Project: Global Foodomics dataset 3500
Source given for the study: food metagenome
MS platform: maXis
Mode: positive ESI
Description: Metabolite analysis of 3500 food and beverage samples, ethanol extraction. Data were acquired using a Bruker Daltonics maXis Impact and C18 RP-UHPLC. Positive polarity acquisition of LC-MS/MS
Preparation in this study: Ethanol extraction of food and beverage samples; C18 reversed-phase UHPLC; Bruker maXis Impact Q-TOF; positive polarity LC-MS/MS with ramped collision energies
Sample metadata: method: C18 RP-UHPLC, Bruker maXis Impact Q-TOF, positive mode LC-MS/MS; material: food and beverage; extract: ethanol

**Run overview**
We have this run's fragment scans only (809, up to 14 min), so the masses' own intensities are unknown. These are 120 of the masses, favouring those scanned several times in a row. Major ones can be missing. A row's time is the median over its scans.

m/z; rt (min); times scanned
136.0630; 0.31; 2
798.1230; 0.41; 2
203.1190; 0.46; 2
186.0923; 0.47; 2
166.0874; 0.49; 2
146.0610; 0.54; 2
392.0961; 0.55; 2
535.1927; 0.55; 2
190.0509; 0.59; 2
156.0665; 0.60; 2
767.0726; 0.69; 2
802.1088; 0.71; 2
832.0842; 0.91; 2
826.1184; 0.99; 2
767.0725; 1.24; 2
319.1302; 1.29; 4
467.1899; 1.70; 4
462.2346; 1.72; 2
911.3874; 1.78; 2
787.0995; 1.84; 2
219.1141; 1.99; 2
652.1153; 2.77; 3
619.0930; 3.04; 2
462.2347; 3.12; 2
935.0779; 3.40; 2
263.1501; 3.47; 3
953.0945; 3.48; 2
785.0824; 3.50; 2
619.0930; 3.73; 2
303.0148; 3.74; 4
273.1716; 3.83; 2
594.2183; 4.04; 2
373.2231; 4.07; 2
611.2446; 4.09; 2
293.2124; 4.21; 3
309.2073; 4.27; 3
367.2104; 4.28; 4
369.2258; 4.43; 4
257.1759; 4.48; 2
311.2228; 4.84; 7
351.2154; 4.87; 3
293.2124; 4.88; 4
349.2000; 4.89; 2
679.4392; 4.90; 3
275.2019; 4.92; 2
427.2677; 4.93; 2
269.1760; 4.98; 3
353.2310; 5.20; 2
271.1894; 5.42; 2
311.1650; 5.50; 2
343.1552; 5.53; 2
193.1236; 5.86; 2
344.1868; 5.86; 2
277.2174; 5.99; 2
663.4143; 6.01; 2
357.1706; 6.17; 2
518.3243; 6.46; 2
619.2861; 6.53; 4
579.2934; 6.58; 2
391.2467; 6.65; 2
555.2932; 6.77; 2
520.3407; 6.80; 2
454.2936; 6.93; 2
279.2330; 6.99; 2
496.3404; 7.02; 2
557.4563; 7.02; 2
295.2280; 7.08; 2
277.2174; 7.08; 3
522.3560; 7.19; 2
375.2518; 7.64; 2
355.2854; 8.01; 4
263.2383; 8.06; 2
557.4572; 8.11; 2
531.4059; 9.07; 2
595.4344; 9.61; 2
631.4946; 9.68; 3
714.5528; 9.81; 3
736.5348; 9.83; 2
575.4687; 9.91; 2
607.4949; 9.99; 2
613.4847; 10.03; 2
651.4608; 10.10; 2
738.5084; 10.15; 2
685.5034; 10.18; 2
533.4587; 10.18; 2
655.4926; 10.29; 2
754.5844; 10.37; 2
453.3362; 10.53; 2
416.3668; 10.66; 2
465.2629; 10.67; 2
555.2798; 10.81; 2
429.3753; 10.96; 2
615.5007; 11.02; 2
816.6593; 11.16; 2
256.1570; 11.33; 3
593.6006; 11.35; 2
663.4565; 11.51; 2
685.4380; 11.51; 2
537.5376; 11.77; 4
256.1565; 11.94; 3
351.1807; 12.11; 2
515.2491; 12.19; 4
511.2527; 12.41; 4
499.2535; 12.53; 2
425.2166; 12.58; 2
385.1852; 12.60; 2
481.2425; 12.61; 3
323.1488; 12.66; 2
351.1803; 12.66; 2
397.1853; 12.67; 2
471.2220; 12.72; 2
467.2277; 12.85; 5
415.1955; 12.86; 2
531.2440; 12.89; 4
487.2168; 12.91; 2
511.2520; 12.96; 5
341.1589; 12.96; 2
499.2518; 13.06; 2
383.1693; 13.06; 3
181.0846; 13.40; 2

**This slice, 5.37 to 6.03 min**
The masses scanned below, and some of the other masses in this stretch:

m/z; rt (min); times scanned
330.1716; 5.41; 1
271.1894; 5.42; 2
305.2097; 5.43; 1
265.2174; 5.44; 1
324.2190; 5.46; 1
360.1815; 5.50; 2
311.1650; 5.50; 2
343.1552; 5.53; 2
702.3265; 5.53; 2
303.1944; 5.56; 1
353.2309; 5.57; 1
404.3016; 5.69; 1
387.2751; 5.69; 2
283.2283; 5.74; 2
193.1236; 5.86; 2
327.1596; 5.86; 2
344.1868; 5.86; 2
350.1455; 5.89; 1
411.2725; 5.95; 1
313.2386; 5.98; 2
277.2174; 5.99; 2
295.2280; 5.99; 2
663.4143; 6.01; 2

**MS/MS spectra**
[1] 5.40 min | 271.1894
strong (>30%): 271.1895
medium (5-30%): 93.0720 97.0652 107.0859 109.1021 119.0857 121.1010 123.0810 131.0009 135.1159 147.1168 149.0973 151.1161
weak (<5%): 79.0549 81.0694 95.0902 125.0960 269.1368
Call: By mass alone: 109.1021 C8H13+, 107.0859 C8H11+, 79.0549 C6H7+.

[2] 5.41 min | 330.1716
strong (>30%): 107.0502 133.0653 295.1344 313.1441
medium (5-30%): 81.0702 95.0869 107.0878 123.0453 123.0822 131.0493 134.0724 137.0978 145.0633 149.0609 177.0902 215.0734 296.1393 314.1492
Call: Composition C19H24NO4+; not identified further. (p = 0.99).
Peaks:
81.0702: C6H9+
95.0869: C7H11+
107.0502: C7H7O+
123.0453: C7H7O2+
131.0493: C9H7O+
133.0653: C9H9O+
137.0978: C9H13O+
149.0609: C9H9O2+
215.0734: C16H9N+•
295.1344: C19H19O3+ (loss of H2O + NH3)
313.1441: C19H21O4+ (loss of NH3)

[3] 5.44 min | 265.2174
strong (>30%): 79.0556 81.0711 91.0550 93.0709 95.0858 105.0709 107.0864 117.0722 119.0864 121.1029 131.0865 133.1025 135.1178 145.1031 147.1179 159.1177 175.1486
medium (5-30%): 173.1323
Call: Composition C17H29O2+; not identified further. (p = 0.99).
Peaks:
79.0556: C6H7+
81.0711: C6H9+
91.0550: C7H7+
93.0709: C7H9+
95.0858: C7H11+
105.0709: C8H9+
107.0864: C8H11+
119.0864: C9H11+
121.1029: C9H13+
131.0865: C10H11+
133.1025: C10H13+
135.1178: C10H15+
145.1031: C11H13+
147.1179: C11H15+
175.1486: C13H19+ (loss of C4H10O2)

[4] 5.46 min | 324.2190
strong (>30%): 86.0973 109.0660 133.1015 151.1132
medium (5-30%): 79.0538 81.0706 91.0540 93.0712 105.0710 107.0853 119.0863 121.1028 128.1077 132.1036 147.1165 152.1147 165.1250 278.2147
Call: Level 3: C18H29NO4 | [M+H]+ | JA-L-Ile or isomer | CCC=CCC1C(=O)CCC1CC(=O)NC(C(=O)O)C(C)CC. Belongs to Organic acids and derivatives / Carboxylic acids and derivatives.
Peaks:
81.0706: C6H9+
86.0973: C5H12N+
91.0540: C7H7+
93.0712: C7H9+
105.0710: C8H9+
109.0660: C7H9O+
119.0863: C9H11+
121.1028: C9H13+
128.1077: C7H14NO+
132.1036: C6H14NO2+
133.1015: C10H13+
151.1132: C10H15O+
278.2147: C17H28NO2+ (loss of CH2O2)

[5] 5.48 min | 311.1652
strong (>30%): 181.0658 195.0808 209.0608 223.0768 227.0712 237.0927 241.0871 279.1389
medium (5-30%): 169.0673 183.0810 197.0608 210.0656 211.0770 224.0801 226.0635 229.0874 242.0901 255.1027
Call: Ion C20H23O3+, likely [M+H]+ of C20H22O3; structure open. (p = 0.91).
Peaks:
169.0673: C12H9O+
181.0658: C13H9O+
183.0810: C13H11O+
195.0808: C14H11O+
197.0608: C13H9O2+
209.0608: C14H9O2+
211.0770: C14H11O2+
223.0768: C15H11O2+ (loss of C5H12O)
226.0635: C14H10O3+•
227.0712: C14H11O3+ (loss of C6H12)
229.0874: C14H13O3+ (loss of C6H10)
237.0927: C16H13O2+ (loss of C4H10O)
241.0871: C15H13O3+ (loss of C5H10)
255.1027: C16H15O3+ (loss of C4H8)
279.1389: C19H19O2+ (loss of CH4O)
Candidates for C20H22O3 [M+H]+, with the chance of each:
0.11 COc1cc2cc(c1O)-c1cc(ccc1O)CCC=CCCC2 (in silico)
0.08 COc1cc2cc3c1OC(CCCC2)CCc1ccc(O)c-3c1
0.07 COc1cc2cc3c1OC(CCCc1ccc(O)c-3c1)CCC2
0.06 COc1c(O)cc2cc1-c1cc(ccc1O)CCC=CCCC2 (in silico)
0.68 something else

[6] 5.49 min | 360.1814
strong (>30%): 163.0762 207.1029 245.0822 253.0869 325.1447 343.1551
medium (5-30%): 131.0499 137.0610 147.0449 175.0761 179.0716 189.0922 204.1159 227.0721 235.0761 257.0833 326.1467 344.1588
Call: Ion C20H26NO5+, likely [M+NH4]+ of C20H22O5; structure open. (p = 0.99).
Peaks:
131.0499: C9H7O+
137.0610: C8H9O2+
147.0449: C9H7O2+
163.0762: C10H11O2+
175.0761: C11H11O2+
179.0716: C10H11O3+
189.0922: C12H13O2+
204.1159: C13H16O2+•
207.1029: C12H15O3+
227.0721: C14H11O3+
245.0822: C14H13O4+
257.0833: C15H13O4+
325.1447: C20H21O4+ (loss of H2O + NH3)
343.1551: C20H23O5+ (loss of NH3)
Candidates for C20H22O5 [M+NH4]+, with the chance of each:
0.16 Myricatomentogenin, COc1c2ccc(c1O)CCCCC(=O)CCc1ccc(O)c(c1)O2
0.84 something else

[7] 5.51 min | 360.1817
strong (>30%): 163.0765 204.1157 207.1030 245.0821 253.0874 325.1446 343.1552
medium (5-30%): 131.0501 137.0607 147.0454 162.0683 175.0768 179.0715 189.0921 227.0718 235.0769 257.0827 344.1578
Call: Composition C20H26NO5+; not identified further. (p = 1.00).
Peaks:
131.0501: C9H7O+
137.0607: C8H9O2+
147.0454: C9H7O2+
162.0683: C10H10O2+•
163.0765: C10H11O2+
175.0768: C11H11O2+
179.0715: C10H11O3+
189.0921: C12H13O2+
204.1157: C13H16O2+•
207.1030: C12H15O3+
227.0718: C14H11O3+
245.0821: C14H13O4+
257.0827: C15H13O4+
325.1446: C20H21O4+ (loss of H2O + NH3)
343.1552: C20H23O5+ (loss of NH3)

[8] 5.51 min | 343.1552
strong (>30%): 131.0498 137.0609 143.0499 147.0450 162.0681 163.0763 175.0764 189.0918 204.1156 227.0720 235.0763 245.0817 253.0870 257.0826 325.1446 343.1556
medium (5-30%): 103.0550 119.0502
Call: Elutes with scan 6, and together they fit one molecule, C20H22O5, as [M+NH4]+ there and [M+H]+ here. So this ion is probably C20H23O5+.
Peaks:
103.0550: C8H7+
119.0502: C8H7O+
131.0498: C9H7O+
137.0609: C8H9O2+
143.0499: C10H7O+
147.0450: C9H7O2+
162.0681: C10H10O2+•
163.0763: C10H11O2+
175.0764: C11H11O2+
189.0918: C12H13O2+
204.1156: C13H16O2+•
227.0720: C14H11O3+
245.0817: C14H13O4+ (loss of C6H10O)
253.0870: C16H13O3+ (loss of C4H10O2)
257.0826: C15H13O4+ (loss of C5H10O)
325.1446: C20H21O4+ (loss of H2O)
343.1556: C20H23O5+ precursor

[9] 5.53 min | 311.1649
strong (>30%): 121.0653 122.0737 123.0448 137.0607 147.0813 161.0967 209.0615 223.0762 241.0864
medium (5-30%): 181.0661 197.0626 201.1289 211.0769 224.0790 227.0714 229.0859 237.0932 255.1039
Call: Ion C20H23O3+, likely [M+H]+ of C20H22O3; structure open. (p = 0.71).
Peaks:
121.0653: C8H9O+
122.0737: C8H10O+•
123.0448: C7H7O2+
137.0607: C8H9O2+
147.0813: C10H11O+
161.0967: C11H13O+
181.0661: C13H9O+
201.1289: C14H17O+
209.0615: C14H9O2+
211.0769: C14H11O2+
223.0762: C15H11O2+ (loss of C5H12O)
227.0714: C14H11O3+ (loss of C6H12)
237.0932: C16H13O2+ (loss of C4H10O)
241.0864: C15H13O3+ (loss of C5H10)
255.1039: C16H15O3+ (loss of C4H8)

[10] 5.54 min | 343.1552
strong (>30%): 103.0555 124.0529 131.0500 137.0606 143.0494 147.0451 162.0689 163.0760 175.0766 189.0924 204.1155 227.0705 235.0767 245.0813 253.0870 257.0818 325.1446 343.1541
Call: Comes out with scan 6, and together they fit one molecule, C20H22O5, as [M+NH4]+ there and [M+H]+ here. So this ion is probably C20H23O5+.
Peaks:
103.0555: C8H7+
124.0529: C7H8O2+•
131.0500: C9H7O+
137.0606: C8H9O2+
143.0494: C10H7O+
147.0451: C9H7O2+
162.0689: C10H10O2+•
163.0760: C10H11O2+
175.0766: C11H11O2+
189.0924: C12H13O2+
204.1155: C13H16O2+•
245.0813: C14H13O4+ (loss of C6H10O)
253.0870: C16H13O3+ (loss of C4H10O2)
257.0818: C15H13O4+ (loss of C5H10O)
325.1446: C20H21O4+ (loss of H2O)
343.1541: C20H23O5+ precursor

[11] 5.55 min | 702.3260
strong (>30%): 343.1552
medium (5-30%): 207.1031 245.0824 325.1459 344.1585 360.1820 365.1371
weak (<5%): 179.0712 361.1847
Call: Comes out with scan 6, and together they fit one molecule, C20H22O5, as [M+NH4]+ there and [2M+NH4]+ here. That would make the ion C40H48NO10+.
Peaks:
179.0712: C10H11O3+
207.1031: C12H15O3+
245.0824: C14H13O4+
325.1459: C20H21O4+
343.1552: C20H23O5+
360.1820: C20H26NO5+
365.1371: C29H17+

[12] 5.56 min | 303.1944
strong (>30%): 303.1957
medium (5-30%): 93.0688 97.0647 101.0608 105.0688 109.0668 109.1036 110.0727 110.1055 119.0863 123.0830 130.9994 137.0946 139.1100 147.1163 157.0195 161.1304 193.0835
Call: Ion formula probably C17H28NaO3+. (p = 0.71).
Peaks:
97.0647: C6H9O+
101.0608: C5H9O2+
119.0863: C9H11+
137.0946: C7H14NaO+
139.1100: C7H16NaO+
303.1957: C17H28NaO3+ precursor

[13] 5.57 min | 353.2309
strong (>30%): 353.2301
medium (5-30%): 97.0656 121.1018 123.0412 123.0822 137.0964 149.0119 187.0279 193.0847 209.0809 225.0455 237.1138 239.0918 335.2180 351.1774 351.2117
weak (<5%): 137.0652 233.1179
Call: By mass alone: 121.1018 C9H13+.

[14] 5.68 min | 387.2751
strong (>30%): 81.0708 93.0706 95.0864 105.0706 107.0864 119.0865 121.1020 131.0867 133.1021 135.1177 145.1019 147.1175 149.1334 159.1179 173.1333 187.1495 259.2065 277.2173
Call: Ion C21H39O6+, likely [M+H]+ of C21H38O6; structure open. (p = 0.86).
Peaks:
81.0708: C6H9+
93.0706: C7H9+
95.0864: C7H11+
105.0706: C8H9+
107.0864: C8H11+
119.0865: C9H11+
121.1020: C9H13+
131.0867: C10H11+
133.1021: C10H13+
135.1177: C10H15+
145.1019: C11H13+
147.1175: C11H15+
149.1334: C11H17+
159.1179: C12H15+
173.1333: C13H17+
187.1495: C14H19+
259.2065: C18H27O+
277.2173: C18H29O2+

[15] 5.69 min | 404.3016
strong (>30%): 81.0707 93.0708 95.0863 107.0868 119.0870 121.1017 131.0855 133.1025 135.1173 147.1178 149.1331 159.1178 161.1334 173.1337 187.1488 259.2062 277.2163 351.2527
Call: Comes out with scan 14, and together they fit one molecule, C21H38O6, as [M+H]+ there and [M+NH4]+ here. That would make the ion C21H42NO6+.
Peaks:
81.0707: C6H9+
93.0708: C7H9+
95.0863: C7H11+
107.0868: C8H11+
119.0870: C9H11+
121.1017: C9H13+
133.1025: C10H13+
135.1173: C10H15+
147.1178: C11H15+
149.1331: C11H17+
159.1178: C12H15+
161.1334: C12H17+
173.1337: C13H17+
187.1488: C14H19+
259.2062: C18H27O+

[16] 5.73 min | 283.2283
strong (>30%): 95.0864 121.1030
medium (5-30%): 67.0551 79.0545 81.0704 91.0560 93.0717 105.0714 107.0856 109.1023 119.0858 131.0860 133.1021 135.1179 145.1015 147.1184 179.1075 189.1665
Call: Composition C17H31O3+; not identified further. (p = 0.99).
Peaks:
67.0551: C5H7+
79.0545: C6H7+
81.0704: C6H9+
95.0864: C7H11+
105.0714: C8H9+
107.0856: C8H11+
109.1023: C8H13+
119.0858: C9H11+
121.1030: C9H13+
131.0860: C10H11+
133.1021: C10H13+
135.1179: C10H15+
145.1015: C11H13+
147.1184: C11H15+
189.1665: C14H21+

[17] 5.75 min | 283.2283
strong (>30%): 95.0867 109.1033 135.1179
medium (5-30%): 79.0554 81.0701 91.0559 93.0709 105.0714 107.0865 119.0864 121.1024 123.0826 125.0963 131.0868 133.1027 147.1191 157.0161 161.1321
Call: Composition C17H31O3+; not identified further. (p = 0.99).
Peaks:
79.0554: C6H7+
81.0701: C6H9+
91.0559: C7H7+
93.0709: C7H9+
95.0867: C7H11+
105.0714: C8H9+
107.0865: C8H11+
119.0864: C9H11+
121.1024: C9H13+
125.0963: C8H13O+
131.0868: C10H11+
133.1027: C10H13+
135.1179: C10H15+
147.1191: C11H15+

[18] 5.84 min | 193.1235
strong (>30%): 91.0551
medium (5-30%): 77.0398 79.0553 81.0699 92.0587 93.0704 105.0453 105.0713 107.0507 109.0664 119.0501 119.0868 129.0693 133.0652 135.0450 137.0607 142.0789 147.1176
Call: Tentatively Senkyunolide A, CCCCC1OC(=O)C2=C1CCC=C2 (C12H16O2, [M+H]+). (p = 0.57).
Peaks:
77.0398: C6H5+
79.0553: C6H7+
81.0699: C6H9+
91.0551: C7H7+
93.0704: C7H9+
105.0713: C8H9+ (loss of C4H8O2)
107.0507: C7H7O+ (loss of C5H10O)
109.0664: C7H9O+ (loss of C5H8O)
119.0501: C8H7O+ (loss of C4H10O)
119.0868: C9H11+ (loss of C3H6O2)
133.0652: C9H9O+ (loss of C3H8O)
135.0450: C8H7O2+ (loss of C4H10)
137.0607: C8H9O2+ (loss of C4H8)
147.1176: C11H15+ (loss of CH2O2)
Candidates for C12H16O2 [M+H]+, with the chance of each:
0.57 Senkyunolide A, CCCCC1OC(=O)C2=C1CCC=C2
0.05 3-butan-2-yl-4,5-dihydro-3H-2-benzofuran-1-one, CCC(C)C1OC(=O)C2=C1CCC=C2
0.38 something else

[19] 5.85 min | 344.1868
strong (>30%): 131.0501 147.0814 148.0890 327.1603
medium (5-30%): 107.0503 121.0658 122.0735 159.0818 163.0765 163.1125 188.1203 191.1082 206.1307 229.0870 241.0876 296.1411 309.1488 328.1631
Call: Ion C20H26NO4+, likely [M+NH4]+ of C20H22O4; structure open. (p = 0.91).
Peaks:
107.0503: C7H7O+
121.0658: C8H9O+
122.0735: C8H10O+•
131.0501: C9H7O+
147.0814: C10H11O+
148.0890: C10H12O+•
159.0818: C11H11O+
163.0765: C10H11O2+
163.1125: C11H15O+
191.1082: C12H15O2+
206.1307: C13H18O2+•
229.0870: C14H13O3+
241.0876: C15H13O3+
327.1603: C20H23O4+ (loss of NH3)

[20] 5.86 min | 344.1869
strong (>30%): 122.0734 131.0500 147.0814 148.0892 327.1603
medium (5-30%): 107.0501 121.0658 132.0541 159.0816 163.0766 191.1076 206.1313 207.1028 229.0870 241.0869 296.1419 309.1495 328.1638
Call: Ion C20H26NO4+, likely [M+NH4]+ of C20H22O4; structure open. (p = 0.90).
Peaks:
107.0501: C7H7O+
121.0658: C8H9O+
122.0734: C8H10O+•
131.0500: C9H7O+
147.0814: C10H11O+
148.0892: C10H12O+•
159.0816: C11H11O+
163.0766: C10H11O2+
191.1076: C12H15O2+
206.1313: C13H18O2+•
207.1028: C12H15O3+
229.0870: C14H13O3+
241.0869: C15H13O3+
296.1419: C19H20O3+•
309.1495: C20H21O3+ (loss of H2O + NH3)
327.1603: C20H23O4+ (loss of NH3)

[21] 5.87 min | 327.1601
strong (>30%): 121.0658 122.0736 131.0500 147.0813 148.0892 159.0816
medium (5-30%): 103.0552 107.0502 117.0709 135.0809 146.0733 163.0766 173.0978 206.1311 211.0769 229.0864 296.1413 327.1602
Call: Appears at about the same time as scan 19, and together they fit one molecule, C20H22O4, as [M+NH4]+ there and [M+H]+ here. The ion is then C20H23O4+.
Peaks:
103.0552: C8H7+
107.0502: C7H7O+
117.0709: C9H9+
121.0658: C8H9O+
122.0736: C8H10O+•
131.0500: C9H7O+
135.0809: C9H11O+
146.0733: C10H10O+•
147.0813: C10H11O+
148.0892: C10H12O+•
159.0816: C11H11O+
163.0766: C10H11O2+
173.0978: C12H13O+
206.1311: C13H18O2+•
211.0769: C14H11O2+
229.0864: C14H13O3+ (loss of C6H10O)
296.1413: C19H20O3+•
327.1602: C20H23O4+ precursor

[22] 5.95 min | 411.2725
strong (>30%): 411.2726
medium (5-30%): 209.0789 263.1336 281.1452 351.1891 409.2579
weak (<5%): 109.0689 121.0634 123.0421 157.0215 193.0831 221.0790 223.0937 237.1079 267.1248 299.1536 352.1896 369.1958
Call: Ion formula probably C21H40NaO6+. Another ion of the same compound would help confirm this.

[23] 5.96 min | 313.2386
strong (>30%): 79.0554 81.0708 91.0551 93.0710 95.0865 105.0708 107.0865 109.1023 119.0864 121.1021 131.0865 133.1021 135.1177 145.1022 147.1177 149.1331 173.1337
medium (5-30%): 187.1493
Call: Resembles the [M+H]+ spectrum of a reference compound (CC1CCC2(CO)C(C(=O)O)=CCCC2C1(C)CCC(CO)CCO, m/z 355.2479); the precursor differs by -C2H2O. Formula C18H32O4, [M+H]+. The link is tentative.
Peaks:
79.0554: C6H7+
81.0708: C6H9+
91.0551: C7H7+
93.0710: C7H9+
95.0865: C7H11+
105.0708: C8H9+
107.0865: C8H11+
109.1023: C8H13+
119.0864: C9H11+
121.1021: C9H13+
131.0865: C10H11+
133.1021: C10H13+
135.1177: C10H15+
145.1022: C11H13+
147.1177: C11H15+
149.1331: C11H17+

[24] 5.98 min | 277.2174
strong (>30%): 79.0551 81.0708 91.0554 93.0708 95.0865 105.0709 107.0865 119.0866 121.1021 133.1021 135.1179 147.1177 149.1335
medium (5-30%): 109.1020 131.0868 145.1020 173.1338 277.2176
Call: Elutes with scan 23, and together they fit one molecule, C18H32O4, as [M+H]+ there and [M+H-2H2O]+ here. That would make the ion C18H29O2+.
Peaks:
79.0551: C6H7+
81.0708: C6H9+
91.0554: C7H7+
93.0708: C7H9+
95.0865: C7H11+
105.0709: C8H9+
107.0865: C8H11+
109.1020: C8H13+
119.0866: C9H11+
121.1021: C9H13+
131.0868: C10H11+
133.1021: C10H13+
135.1179: C10H15+
145.1020: C11H13+
147.1177: C11H15+
149.1335: C11H17+
173.1338: C13H17+
277.2176: C18H29O2+ precursor

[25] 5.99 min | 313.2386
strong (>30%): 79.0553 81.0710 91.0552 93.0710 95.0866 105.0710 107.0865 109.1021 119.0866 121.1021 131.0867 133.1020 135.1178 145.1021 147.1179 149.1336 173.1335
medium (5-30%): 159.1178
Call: Composition C18H33O4+; not identified further. (p = 1.00).
Peaks:
79.0553: C6H7+
81.0710: C6H9+
91.0552: C7H7+
93.0710: C7H9+
95.0866: C7H11+
105.0710: C8H9+
107.0865: C8H11+
109.1021: C8H13+
119.0866: C9H11+
121.1021: C9H13+
131.0867: C10H11+
133.1020: C10H13+
135.1178: C10H15+
145.1021: C11H13+
147.1179: C11H15+
149.1336: C11H17+
159.1178: C12H15+

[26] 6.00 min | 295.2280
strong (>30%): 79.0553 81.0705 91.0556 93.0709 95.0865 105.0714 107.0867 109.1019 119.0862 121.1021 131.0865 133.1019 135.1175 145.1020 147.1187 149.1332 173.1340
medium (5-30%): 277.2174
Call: Comes out with scan 23, and together they fit one molecule, C18H32O4, as [M+H]+ there and [M+H-H2O]+ here. That would make the ion C18H31O3+.
Peaks:
79.0553: C6H7+
81.0705: C6H9+
91.0556: C7H7+
93.0709: C7H9+
95.0865: C7H11+
105.0714: C8H9+
107.0867: C8H11+
109.1019: C8H13+
119.0862: C9H11+
121.1021: C9H13+
131.0865: C10H11+
133.1019: C10H13+
135.1175: C10H15+
145.1020: C11H13+
147.1187: C11H15+
149.1332: C11H17+
277.2174: C18H29O2+ (loss of H2O)

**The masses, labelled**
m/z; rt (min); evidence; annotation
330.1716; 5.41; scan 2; C19H24NO4+
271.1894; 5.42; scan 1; no label
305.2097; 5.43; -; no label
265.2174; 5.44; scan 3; C17H29O2+
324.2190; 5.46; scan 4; tentatively JA-L-Ile or an isomer, C18H29NO4 [M+H]+
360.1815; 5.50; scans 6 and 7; probably C20H22O5 [M+NH4]+
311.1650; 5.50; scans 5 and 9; probably C20H22O3 [M+H]+
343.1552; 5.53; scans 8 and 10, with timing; probably [M+H]+ of the molecule that gives 360.1815 (C20H22O5)
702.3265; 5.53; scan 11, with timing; probably [2M+NH4]+ of the molecule that gives 360.1815 (C20H22O5)
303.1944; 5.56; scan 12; tentatively C17H28NaO3+
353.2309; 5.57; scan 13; no label
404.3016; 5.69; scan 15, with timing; probably [M+NH4]+ of the molecule that gives 387.2751 (C21H38O6)
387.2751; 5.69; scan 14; probably C21H38O6 [M+H]+
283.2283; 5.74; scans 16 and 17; C17H31O3+
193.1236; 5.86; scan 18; tentatively Senkyunolide A, C12H16O2 [M+H]+
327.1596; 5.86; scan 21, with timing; probably [M+H]+ of the molecule that gives 344.1868 (C20H22O4)
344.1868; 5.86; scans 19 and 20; probably C20H22O4 [M+NH4]+
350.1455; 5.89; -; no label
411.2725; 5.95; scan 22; tentatively C21H40NaO6+
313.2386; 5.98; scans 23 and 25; probably C18H32O4 [M+H]+
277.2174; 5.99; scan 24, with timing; probably [M+H-2H2O]+ of the molecule that gives 313.2386 (C18H32O4)
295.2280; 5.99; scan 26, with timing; probably [M+H-H2O]+ of the molecule that gives 313.2386 (C18H32O4)
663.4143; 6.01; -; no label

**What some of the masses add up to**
- At 5.50 min, 3 masses probably come from one molecule, C20H22O5: 360.1815 [M+NH4]+, 343.1552 [M+H]+ and 702.3265 [2M+NH4]+.
- At 5.69 min, 2 masses probably come from one molecule, C21H38O6: 387.2751 [M+H]+ and 404.3016 [M+NH4]+.
- At 5.86 min, 2 masses probably come from one molecule, C20H22O4: 344.1868 [M+NH4]+ and 327.1596 [M+H]+.
- At 5.98 min, 3 masses probably come from one molecule, C18H32O4: 313.2386 [M+H]+, 295.2280 [M+H-H2O]+ and 277.2174 [M+H-2H2O]+.